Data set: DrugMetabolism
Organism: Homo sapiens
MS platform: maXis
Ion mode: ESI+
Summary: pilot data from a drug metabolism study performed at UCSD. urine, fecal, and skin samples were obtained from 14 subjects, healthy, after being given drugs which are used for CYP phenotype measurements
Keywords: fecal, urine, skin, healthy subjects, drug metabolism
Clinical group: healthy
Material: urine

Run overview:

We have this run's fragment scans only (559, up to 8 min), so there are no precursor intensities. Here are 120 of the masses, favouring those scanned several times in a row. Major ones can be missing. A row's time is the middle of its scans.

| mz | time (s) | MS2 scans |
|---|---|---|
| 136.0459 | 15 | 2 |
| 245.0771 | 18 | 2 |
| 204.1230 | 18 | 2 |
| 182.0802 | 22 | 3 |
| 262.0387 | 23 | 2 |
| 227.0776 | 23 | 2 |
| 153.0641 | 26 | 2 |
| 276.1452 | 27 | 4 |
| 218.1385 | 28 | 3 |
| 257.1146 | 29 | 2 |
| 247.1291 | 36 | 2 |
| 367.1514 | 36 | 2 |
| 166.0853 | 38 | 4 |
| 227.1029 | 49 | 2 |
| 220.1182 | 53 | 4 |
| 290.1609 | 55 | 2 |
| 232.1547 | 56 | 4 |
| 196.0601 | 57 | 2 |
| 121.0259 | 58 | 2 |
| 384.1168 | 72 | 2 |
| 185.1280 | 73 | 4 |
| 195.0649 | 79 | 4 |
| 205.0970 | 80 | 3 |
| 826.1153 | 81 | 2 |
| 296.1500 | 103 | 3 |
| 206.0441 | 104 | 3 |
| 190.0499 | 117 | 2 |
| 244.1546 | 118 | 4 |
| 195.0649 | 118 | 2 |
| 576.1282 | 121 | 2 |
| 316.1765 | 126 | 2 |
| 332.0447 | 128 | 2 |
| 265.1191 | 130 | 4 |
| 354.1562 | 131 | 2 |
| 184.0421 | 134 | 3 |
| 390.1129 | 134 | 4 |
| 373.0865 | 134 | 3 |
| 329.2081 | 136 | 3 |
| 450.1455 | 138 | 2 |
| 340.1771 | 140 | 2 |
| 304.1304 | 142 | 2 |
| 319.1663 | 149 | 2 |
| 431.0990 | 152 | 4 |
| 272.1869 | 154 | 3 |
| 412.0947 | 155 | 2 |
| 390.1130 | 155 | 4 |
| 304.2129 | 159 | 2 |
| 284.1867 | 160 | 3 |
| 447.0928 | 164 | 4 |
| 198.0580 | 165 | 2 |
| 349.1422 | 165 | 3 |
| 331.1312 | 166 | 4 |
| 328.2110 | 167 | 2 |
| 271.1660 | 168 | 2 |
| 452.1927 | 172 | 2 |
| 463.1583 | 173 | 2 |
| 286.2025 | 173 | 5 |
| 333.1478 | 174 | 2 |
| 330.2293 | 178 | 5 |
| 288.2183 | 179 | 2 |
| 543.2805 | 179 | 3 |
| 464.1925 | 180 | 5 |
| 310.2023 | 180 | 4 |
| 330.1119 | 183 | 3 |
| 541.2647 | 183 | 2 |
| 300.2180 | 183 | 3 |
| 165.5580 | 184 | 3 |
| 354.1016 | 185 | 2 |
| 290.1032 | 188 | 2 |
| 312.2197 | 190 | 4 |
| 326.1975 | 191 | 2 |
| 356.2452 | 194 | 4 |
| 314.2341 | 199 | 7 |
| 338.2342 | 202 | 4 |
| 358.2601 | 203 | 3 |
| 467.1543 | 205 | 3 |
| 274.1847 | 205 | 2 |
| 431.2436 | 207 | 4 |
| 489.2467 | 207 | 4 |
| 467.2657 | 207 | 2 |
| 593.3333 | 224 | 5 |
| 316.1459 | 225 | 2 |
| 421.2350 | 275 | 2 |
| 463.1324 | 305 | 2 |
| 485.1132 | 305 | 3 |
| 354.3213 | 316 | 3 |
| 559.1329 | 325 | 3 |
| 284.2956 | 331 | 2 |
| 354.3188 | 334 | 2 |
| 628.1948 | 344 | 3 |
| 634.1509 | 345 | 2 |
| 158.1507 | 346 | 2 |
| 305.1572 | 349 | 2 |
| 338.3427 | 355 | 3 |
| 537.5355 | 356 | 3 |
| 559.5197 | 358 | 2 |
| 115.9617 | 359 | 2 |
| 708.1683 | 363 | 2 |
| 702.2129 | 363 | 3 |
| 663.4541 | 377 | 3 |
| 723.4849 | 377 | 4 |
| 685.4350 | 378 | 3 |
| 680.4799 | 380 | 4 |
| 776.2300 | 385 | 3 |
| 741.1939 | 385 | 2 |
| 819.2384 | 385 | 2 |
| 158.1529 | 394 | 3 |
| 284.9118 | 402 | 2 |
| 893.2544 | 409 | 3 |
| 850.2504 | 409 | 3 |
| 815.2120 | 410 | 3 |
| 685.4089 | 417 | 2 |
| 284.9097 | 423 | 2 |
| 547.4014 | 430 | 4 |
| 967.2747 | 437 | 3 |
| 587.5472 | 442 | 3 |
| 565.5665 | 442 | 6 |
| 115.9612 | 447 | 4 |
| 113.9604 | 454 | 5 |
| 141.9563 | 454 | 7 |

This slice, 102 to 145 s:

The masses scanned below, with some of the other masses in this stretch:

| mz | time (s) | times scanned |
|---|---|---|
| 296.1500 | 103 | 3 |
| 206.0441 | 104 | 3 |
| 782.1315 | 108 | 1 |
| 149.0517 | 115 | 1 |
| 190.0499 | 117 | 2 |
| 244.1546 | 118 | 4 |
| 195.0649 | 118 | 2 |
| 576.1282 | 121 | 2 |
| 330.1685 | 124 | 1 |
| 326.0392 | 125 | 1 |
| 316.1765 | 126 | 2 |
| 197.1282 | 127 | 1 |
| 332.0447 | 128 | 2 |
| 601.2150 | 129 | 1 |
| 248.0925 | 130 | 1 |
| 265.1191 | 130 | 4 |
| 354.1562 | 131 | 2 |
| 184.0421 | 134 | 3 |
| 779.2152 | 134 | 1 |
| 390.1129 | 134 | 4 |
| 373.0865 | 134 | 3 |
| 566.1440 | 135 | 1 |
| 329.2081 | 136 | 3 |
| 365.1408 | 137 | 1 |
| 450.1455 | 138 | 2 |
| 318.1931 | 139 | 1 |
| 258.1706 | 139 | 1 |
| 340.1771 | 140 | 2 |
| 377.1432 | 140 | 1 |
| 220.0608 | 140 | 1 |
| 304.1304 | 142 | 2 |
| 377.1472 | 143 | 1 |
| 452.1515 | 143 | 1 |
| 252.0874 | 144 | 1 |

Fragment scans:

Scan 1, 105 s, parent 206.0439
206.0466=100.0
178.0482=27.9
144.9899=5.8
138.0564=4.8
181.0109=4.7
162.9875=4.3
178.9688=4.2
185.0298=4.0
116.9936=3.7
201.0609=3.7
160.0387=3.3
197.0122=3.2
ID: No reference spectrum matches. Ranked ion formulas (unconfirmed): C10H8NO4+, score 0.24. Losses from the precursor: CO to 178.0482, CH2O2 to 160.0387.

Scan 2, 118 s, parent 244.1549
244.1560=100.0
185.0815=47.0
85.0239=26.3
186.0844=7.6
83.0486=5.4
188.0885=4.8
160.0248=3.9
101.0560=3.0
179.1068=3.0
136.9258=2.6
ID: Composition C12H22NO4+; not identified further. (p = 1.00).
Annotated peaks:
  244.1560 C12H22NO4+ precursor
  185.0815 C9H13O4+ loss of C3H9N
  179.1068 C11H15O2+
  83.0486 C5H7O+ loss of C7H15NO3

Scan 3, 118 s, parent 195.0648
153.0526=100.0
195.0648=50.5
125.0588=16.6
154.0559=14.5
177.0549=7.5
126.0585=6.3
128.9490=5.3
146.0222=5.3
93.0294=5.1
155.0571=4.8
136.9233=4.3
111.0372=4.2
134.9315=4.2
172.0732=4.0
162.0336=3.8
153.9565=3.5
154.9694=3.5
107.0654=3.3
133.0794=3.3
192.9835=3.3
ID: Tentatively Vanillin acetate, COc1cc(C=O)ccc1OC(C)=O or a related isomer (C10H10O4, [M+H]+). (p = 0.67).
Annotated peaks:
  195.0648 C10H11O4+ precursor
  177.0549 C10H9O3+ loss of H2O
  153.0526 C8H9O3+ loss of C2H2O
  125.0588 C7H9O2+ loss of C3H2O2
Possible structures for C10H10O4 [M+H]+ (probability):
  Vanillin acetate, COc1cc(C=O)ccc1OC(C)=O, p=21%
  none of these, p=79%

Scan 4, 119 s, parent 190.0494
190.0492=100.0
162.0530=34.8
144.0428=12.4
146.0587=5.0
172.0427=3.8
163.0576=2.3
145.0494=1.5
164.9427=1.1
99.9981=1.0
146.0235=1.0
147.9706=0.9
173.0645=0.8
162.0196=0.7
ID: [M+H]+ of C10H7NO3, probably Kynurenic acid, O=C(O)c1cc(=O)c2ccccc2[nH]1. (p = 0.77).
Annotated peaks:
  190.0492 C10H8NO3+ precursor
  162.0530 C9H8NO2+ loss of CO
  146.0587 C9H8NO+ loss of CO2
  144.0428 C9H6NO+ loss of CH2O2
Possible structures for C10H7NO3 [M+H]+ (probability):
  Kynurenic acid, O=C(O)c1cc(=O)c2ccccc2[nH]1, p=77%
  8-hydroxy-2-quinolinecarboxylic acid, O=C(O)c1ccc2cccc(O)c2n1, p=5%
  none of these, p=18%

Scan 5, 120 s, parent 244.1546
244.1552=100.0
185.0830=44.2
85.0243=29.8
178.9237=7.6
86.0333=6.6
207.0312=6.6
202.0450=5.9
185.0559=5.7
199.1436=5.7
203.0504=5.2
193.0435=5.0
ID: Composition C12H22NO4+; not identified further. This scan alone may not settle the call.

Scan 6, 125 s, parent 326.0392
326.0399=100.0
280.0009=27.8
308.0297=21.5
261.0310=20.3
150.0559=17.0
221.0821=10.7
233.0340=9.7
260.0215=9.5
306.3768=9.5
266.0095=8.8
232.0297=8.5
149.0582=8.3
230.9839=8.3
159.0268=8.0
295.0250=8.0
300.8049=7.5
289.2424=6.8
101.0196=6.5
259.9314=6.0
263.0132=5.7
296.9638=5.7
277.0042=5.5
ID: Ion formula probably C11H12N5O3S2+. This scan alone may not settle the call.

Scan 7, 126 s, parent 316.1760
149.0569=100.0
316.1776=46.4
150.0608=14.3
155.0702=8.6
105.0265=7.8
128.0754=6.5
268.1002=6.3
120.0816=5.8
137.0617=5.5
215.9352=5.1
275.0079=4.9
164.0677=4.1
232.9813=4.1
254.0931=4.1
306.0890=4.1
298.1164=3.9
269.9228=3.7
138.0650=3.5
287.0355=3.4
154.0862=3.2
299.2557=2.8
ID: Ion formula probably C15H26NO6+. Much of the strong signal is not assigned to this ion.

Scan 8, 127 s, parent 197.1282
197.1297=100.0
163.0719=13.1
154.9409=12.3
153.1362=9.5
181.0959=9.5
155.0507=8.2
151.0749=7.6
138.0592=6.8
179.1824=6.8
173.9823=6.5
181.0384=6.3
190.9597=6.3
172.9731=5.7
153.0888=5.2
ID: Ion formula probably C10H17N2O2+. This ion alone may not settle the call.

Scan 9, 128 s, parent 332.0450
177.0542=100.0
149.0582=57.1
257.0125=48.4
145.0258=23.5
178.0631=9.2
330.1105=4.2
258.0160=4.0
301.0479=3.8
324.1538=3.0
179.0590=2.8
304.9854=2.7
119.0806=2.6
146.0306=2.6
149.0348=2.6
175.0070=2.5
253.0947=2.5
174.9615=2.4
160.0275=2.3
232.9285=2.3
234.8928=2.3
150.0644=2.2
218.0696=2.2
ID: Ion formula probably C12H14NO8S+. (p = 0.81).
Annotated peaks:
  257.0125 C10H9O6S+ loss of C2H5NO2
  177.0542 C10H9O3+ loss of C2H5NO5S
  149.0582 C9H9O2+ loss of C3H5NO6S

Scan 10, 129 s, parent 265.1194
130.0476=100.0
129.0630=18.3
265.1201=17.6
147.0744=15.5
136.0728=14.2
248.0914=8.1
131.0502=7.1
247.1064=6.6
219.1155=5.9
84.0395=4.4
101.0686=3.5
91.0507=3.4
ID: Neutral formula C13H16N2O4 ([M+H]+); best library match Phenylacetylglutamine, SMILES NC(=O)CCC(NC(=O)Cc1ccccc1)C(=O)O.
Annotated peaks:
  265.1201 C13H17N2O4+ precursor
  248.0914 C13H14NO4+ loss of NH3
  247.1064 C13H15N2O3+ loss of H2O
  147.0744 C5H11N2O3+ loss of C8H6O
  130.0476 C5H8NO3+ loss of C8H9NO
  91.0507 C2H7N2O2+ loss of C11H10O2

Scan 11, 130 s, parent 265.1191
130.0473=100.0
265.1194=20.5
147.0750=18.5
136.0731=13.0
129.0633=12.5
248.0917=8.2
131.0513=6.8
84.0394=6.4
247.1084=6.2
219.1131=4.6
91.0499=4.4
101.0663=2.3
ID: [M+H]+, C13H16N2O4, O=C(O)C(CCC(N)=O)NC(=O)Cc1ccccc1, Phenylacetylglutamine [level 2].
Annotated peaks:
  265.1194 C13H17N2O4+ precursor
  248.0917 C13H14NO4+ loss of NH3
  247.1084 C13H15N2O3+ loss of H2O
  147.0750 C5H11N2O3+ loss of C8H6O
  91.0499 C2H7N2O2+ loss of C11H10O2

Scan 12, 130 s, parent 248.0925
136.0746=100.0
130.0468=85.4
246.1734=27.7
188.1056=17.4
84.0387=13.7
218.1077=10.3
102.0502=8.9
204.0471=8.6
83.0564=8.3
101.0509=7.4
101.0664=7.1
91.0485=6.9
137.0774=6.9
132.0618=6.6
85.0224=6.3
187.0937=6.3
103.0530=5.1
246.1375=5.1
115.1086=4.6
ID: Elutes with scan 10, and the two masses fit one molecule, C13H16N2O4, as [M+H]+ there and [M+H-NH3]+ here. The ion is then C13H14NO4+.

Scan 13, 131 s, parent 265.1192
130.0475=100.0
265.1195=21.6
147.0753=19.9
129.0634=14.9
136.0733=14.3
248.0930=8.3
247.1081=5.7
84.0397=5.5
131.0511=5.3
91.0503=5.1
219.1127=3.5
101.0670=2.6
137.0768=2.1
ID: Neutral formula C13H16N2O4 ([M+H]+); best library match Phenylacetylglutamine, SMILES NC(=O)CCC(NC(=O)Cc1ccccc1)C(=O)O.
Annotated peaks:
  265.1195 C13H17N2O4+ precursor
  248.0930 C13H14NO4+ loss of NH3
  247.1081 C13H15N2O3+ loss of H2O
  147.0753 C5H11N2O3+ loss of C8H6O
  91.0503 C2H7N2O2+ loss of C11H10O2

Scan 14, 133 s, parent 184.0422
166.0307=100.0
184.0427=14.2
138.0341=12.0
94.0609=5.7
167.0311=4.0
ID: Composition C8H10NO2S+; not identified further. May be an in-source fragment. (p = 0.91).
Annotated peaks:
  184.0427 C8H10NO2S+ precursor
  166.0307 C8H8NOS+ loss of H2O

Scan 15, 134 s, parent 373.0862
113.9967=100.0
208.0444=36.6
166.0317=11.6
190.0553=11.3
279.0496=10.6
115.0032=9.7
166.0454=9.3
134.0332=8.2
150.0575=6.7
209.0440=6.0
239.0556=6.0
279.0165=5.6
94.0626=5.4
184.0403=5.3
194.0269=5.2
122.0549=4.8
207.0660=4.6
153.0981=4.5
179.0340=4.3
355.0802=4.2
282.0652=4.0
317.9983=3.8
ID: Ion formula probably C18H17N2O5S+. This ion alone may not settle the call.

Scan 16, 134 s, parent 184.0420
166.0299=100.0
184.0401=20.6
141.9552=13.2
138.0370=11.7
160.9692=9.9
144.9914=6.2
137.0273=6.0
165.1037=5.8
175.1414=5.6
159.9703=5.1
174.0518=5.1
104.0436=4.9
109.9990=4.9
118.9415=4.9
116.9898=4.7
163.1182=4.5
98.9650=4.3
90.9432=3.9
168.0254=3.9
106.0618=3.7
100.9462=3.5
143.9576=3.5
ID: Ion formula probably C8H10NO2S+. May be an in-source fragment. (p = 0.79).
Annotated peaks:
  184.0401 C8H10NO2S+ precursor
  166.0299 C8H8NOS+ loss of H2O
  138.0370 C7H8NS+ loss of CH2O2

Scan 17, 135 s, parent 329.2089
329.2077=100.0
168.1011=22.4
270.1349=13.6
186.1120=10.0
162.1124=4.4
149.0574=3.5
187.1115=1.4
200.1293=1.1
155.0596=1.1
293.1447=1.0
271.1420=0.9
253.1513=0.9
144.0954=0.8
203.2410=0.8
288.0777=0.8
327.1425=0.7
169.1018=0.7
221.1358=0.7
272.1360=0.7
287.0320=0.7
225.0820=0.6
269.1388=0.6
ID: Ion formula probably C16H29N2O5+. (p = 0.79).
Annotated peaks:
  329.2077 C16H29N2O5+ precursor
  270.1349 C13H20NO5+ loss of C3H9N
  253.1513 C13H21N2O3+ loss of C3H8O2
  187.1115 C13H15O+
  186.1120 C9H16NO3+ loss of C7H13NO2
  168.1011 C9H14NO2+ loss of C7H15NO3
  162.1124 C7H16NO3+ loss of C9H13NO2
  155.0596 C10H7N2+
  149.0574 C9H9O2+
Possible structures for C16H28N2O5 [M+H]+ (probability):
  C[N+](C)(C)CC(CC(=O)[O-])OC(=O)CCC(=O)N1CCCCC1 (in silico), p=14%
  none of these, p=86%

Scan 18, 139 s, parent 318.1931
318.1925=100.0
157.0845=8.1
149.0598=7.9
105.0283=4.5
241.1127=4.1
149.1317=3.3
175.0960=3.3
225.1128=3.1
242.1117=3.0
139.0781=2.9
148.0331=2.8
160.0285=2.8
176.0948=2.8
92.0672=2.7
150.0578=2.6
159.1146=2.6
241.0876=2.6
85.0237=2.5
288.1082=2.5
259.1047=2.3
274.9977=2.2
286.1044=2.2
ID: Ion formula probably C15H28NO6+. This scan alone may not settle the call.

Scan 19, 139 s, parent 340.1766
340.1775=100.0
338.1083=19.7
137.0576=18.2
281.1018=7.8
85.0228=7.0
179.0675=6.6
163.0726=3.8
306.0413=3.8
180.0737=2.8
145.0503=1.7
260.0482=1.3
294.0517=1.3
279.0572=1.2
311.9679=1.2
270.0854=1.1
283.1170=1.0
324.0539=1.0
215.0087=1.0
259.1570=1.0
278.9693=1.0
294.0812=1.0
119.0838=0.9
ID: Ion formula probably C17H26NO6+. This scan alone may not settle the call.

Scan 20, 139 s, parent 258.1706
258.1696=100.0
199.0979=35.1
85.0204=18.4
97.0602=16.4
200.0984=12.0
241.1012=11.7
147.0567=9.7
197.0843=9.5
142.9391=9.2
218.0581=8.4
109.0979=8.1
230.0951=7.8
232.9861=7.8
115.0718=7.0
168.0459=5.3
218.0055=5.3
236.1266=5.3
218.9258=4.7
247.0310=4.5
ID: Ion formula probably C13H24NO4+. This scan alone may not settle the call.

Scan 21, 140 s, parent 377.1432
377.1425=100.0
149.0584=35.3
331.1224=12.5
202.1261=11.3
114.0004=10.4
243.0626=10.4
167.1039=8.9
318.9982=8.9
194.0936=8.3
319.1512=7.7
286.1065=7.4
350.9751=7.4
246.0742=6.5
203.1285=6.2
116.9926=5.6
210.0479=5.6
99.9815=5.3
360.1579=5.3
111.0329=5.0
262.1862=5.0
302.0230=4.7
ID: [M+H]+ of C17H20N4O6; best candidate, uncertain: Riboflavin, Cc1cc2nc3c(=O)[nH]c(=O)nc-3n(CC(O)C(O)C(O)CO)c2cc1C. This scan alone may not settle the call. (p = 0.53).
Annotated peaks:
  377.1425 C17H21N4O6+ precursor
  286.1065 C16H16NO4+ loss of CH5N3O2
  246.0742 C13H12NO4+ loss of C4H9N3O2
  210.0479 C8H8N3O4+ loss of C9H13NO2
  149.0584 C9H9O2+
  116.9926 C2HN2O4+
Possible structures for C17H20N4O6 [M+H]+ (probability):
  Riboflavin, Cc1cc2nc3c(=O)[nH]c(=O)nc-3n(CC(O)C(O)C(O)CO)c2cc1C, p=53%
  Cc1ccc2c(nc3c(=O)[nH]c(=O)nc-3n2CC(O)C(O)C(O)CO)c1C, p=3%
  none of these, p=44%

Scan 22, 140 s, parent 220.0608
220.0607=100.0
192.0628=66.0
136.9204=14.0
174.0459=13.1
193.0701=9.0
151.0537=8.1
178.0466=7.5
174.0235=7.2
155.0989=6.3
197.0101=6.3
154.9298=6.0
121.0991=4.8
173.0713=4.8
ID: Ion formula probably C11H10NO4+. This scan alone may not settle the call. (p = 0.84).
Annotated peaks:
  220.0607 C11H10NO4+ precursor
  192.0628 C10H10NO3+ loss of CO
Possible structures for C11H9NO4 [M+H]+ (probability):
  4-hydroxy-8-methoxyquinoline-2-carboxylic acid, COc1cccc2c(O)cc(C(=O)O)nc12, p=5%
  6-Methoxykynurenic acid, COc1ccc2[nH]c(C(=O)O)cc(=O)c2c1, p=3%
  3-hydroxy-7-methoxyquinoline-2-carboxylic acid, COc1ccc2cc(O)c(C(=O)O)nc2c1, p=3%
  none of these, p=89%

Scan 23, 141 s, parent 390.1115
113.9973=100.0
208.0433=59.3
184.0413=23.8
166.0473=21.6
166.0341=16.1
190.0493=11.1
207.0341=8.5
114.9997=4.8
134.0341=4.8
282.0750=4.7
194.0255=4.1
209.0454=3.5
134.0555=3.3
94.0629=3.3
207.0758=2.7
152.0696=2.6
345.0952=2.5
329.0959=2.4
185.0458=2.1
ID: Composition C18H20N3O5S+; not identified further.

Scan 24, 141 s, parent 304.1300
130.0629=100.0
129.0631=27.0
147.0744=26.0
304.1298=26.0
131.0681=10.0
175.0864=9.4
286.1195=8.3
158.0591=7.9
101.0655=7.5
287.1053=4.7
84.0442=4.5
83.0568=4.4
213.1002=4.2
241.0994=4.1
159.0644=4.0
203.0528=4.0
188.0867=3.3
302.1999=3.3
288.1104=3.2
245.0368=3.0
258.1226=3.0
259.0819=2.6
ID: [M+H]+ of C15H17N3O4; best candidate, uncertain: indol-3-ylacetylglutamine, NC(=O)CCC(NC(=O)Cc1c[nH]c2ccccc12)C(=O)O. (p = 0.65). Class: Carboxylic acids and derivatives.
Annotated peaks:
  304.1298 C15H18N3O4+ precursor
  286.1195 C15H16N3O3+ loss of H2O
  213.1002 C13H13N2O+ loss of C2H5NO3
  175.0864 C10H11N2O+ loss of C5H7NO3
  159.0644 C7H11O4+ loss of C8H7N3
  158.0591 C10H8NO+ loss of C5H10N2O3
  147.0744 C5H11N2O3+ loss of C10H7NO
  130.0629 C9H8N+ loss of C6H10N2O4
  84.0442 C4H6NO+
Possible structures for C15H17N3O4 [M+H]+ (probability):
  indol-3-ylacetylglutamine, NC(=O)CCC(NC(=O)Cc1c[nH]c2ccccc12)C(=O)O, p=65%
  NC(=O)CCC(NC(=O)Cc1cc2ccccc2[nH]1)C(=O)O, p=5%
  none of these, p=30%

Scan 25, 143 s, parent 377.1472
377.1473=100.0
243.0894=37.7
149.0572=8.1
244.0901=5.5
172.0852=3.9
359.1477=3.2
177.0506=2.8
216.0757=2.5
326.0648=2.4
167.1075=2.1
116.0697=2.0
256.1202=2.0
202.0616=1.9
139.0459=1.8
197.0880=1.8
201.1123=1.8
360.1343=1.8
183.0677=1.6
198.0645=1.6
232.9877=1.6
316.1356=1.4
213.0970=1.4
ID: [M+H]+ of C17H20N4O6, probably Riboflavin, Cc1cc2nc3c(=O)[nH]c(=O)nc-3n(CC(O)C(O)C(O)CO)c2cc1C. (p = 0.82).
Annotated peaks:
  377.1473 C17H21N4O6+ precursor
  216.0757 C11H10N3O2+ loss of C6H11NO4
  201.1123 C11H13N4+ loss of C6H8O6
  198.0645 C11H8N3O+ loss of C6H13NO5
  197.0880 C4H13N4O5+ loss of C13H8O
  177.0506 C5H9N2O5+
  172.0852 C10H10N3+
  167.1075 C10H15O2+
  116.0697 C5H10NO2+
Possible structures for C17H20N4O6 [M+H]+ (probability):
  Riboflavin, Cc1cc2nc3c(=O)[nH]c(=O)nc-3n(CC(O)C(O)C(O)CO)c2cc1C, p=82%
  Cc1ccc2c(nc3c(=O)[nH]c(=O)nc-3n2CC(O)C(O)C(O)CO)c1C, p=6%
  Cc1cc2nc3[nH]c(=O)n(CC(O)C(O)C(O)CO)c(=O)c3nc2cc1C, p=4%
  none of these, p=8%

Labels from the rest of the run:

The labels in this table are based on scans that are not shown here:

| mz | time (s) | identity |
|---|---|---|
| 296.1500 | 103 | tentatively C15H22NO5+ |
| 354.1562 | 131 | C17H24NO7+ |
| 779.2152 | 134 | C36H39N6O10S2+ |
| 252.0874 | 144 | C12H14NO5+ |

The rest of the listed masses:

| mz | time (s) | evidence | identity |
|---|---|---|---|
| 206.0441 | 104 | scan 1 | unknown |
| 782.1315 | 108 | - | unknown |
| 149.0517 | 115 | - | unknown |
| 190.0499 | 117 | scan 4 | likely Kynurenic acid, C10H7NO3 [M+H]+ |
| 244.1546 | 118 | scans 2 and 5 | C12H22NO4+ |
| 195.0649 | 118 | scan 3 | tentatively Vanillin acetate or an isomer, C10H10O4 [M+H]+ |
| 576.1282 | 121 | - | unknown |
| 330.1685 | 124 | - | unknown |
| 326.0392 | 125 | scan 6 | tentatively C11H12N5O3S2+ |
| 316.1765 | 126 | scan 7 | tentatively C15H26NO6+ (the spectrum may be mixed) |
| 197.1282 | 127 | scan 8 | tentatively C10H17N2O2+ |
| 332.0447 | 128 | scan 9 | tentatively C12H14NO8S+ |
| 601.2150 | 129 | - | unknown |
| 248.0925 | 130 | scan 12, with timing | probably [M+H-NH3]+ of the molecule that gives 265.1191 (putatively Phenylacetylglutamine) |
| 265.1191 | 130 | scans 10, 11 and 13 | putatively Phenylacetylglutamine, C13H16N2O4 [M+H]+ |
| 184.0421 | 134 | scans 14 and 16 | probably C8H10NO2S+ |
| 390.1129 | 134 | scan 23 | probably C18H20N3O5S+ |
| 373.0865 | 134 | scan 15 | tentatively C18H17N2O5S+ |
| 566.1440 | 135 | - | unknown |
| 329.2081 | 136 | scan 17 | tentatively C16H29N2O5+ |
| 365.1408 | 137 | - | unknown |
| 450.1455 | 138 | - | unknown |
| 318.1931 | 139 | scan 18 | tentatively C15H28NO6+ |
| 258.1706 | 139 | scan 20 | tentatively C13H24NO4+ |
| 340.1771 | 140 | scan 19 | tentatively C17H26NO6+ |
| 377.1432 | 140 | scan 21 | tentatively Riboflavin, C17H20N4O6 [M+H]+ |
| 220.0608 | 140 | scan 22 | tentatively C11H10NO4+ |
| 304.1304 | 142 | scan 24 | tentatively indol-3-ylacetylglutamine, C15H17N3O4 [M+H]+ |
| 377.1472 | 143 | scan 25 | likely Riboflavin, C17H20N4O6 [M+H]+ |
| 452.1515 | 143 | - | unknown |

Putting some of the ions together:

- At 130 s, 2 masses probably come from one molecule, putatively Phenylacetylglutamine (C13H16N2O4): 265.1191 [M+H]+ and 248.0925 [M+H-NH3]+.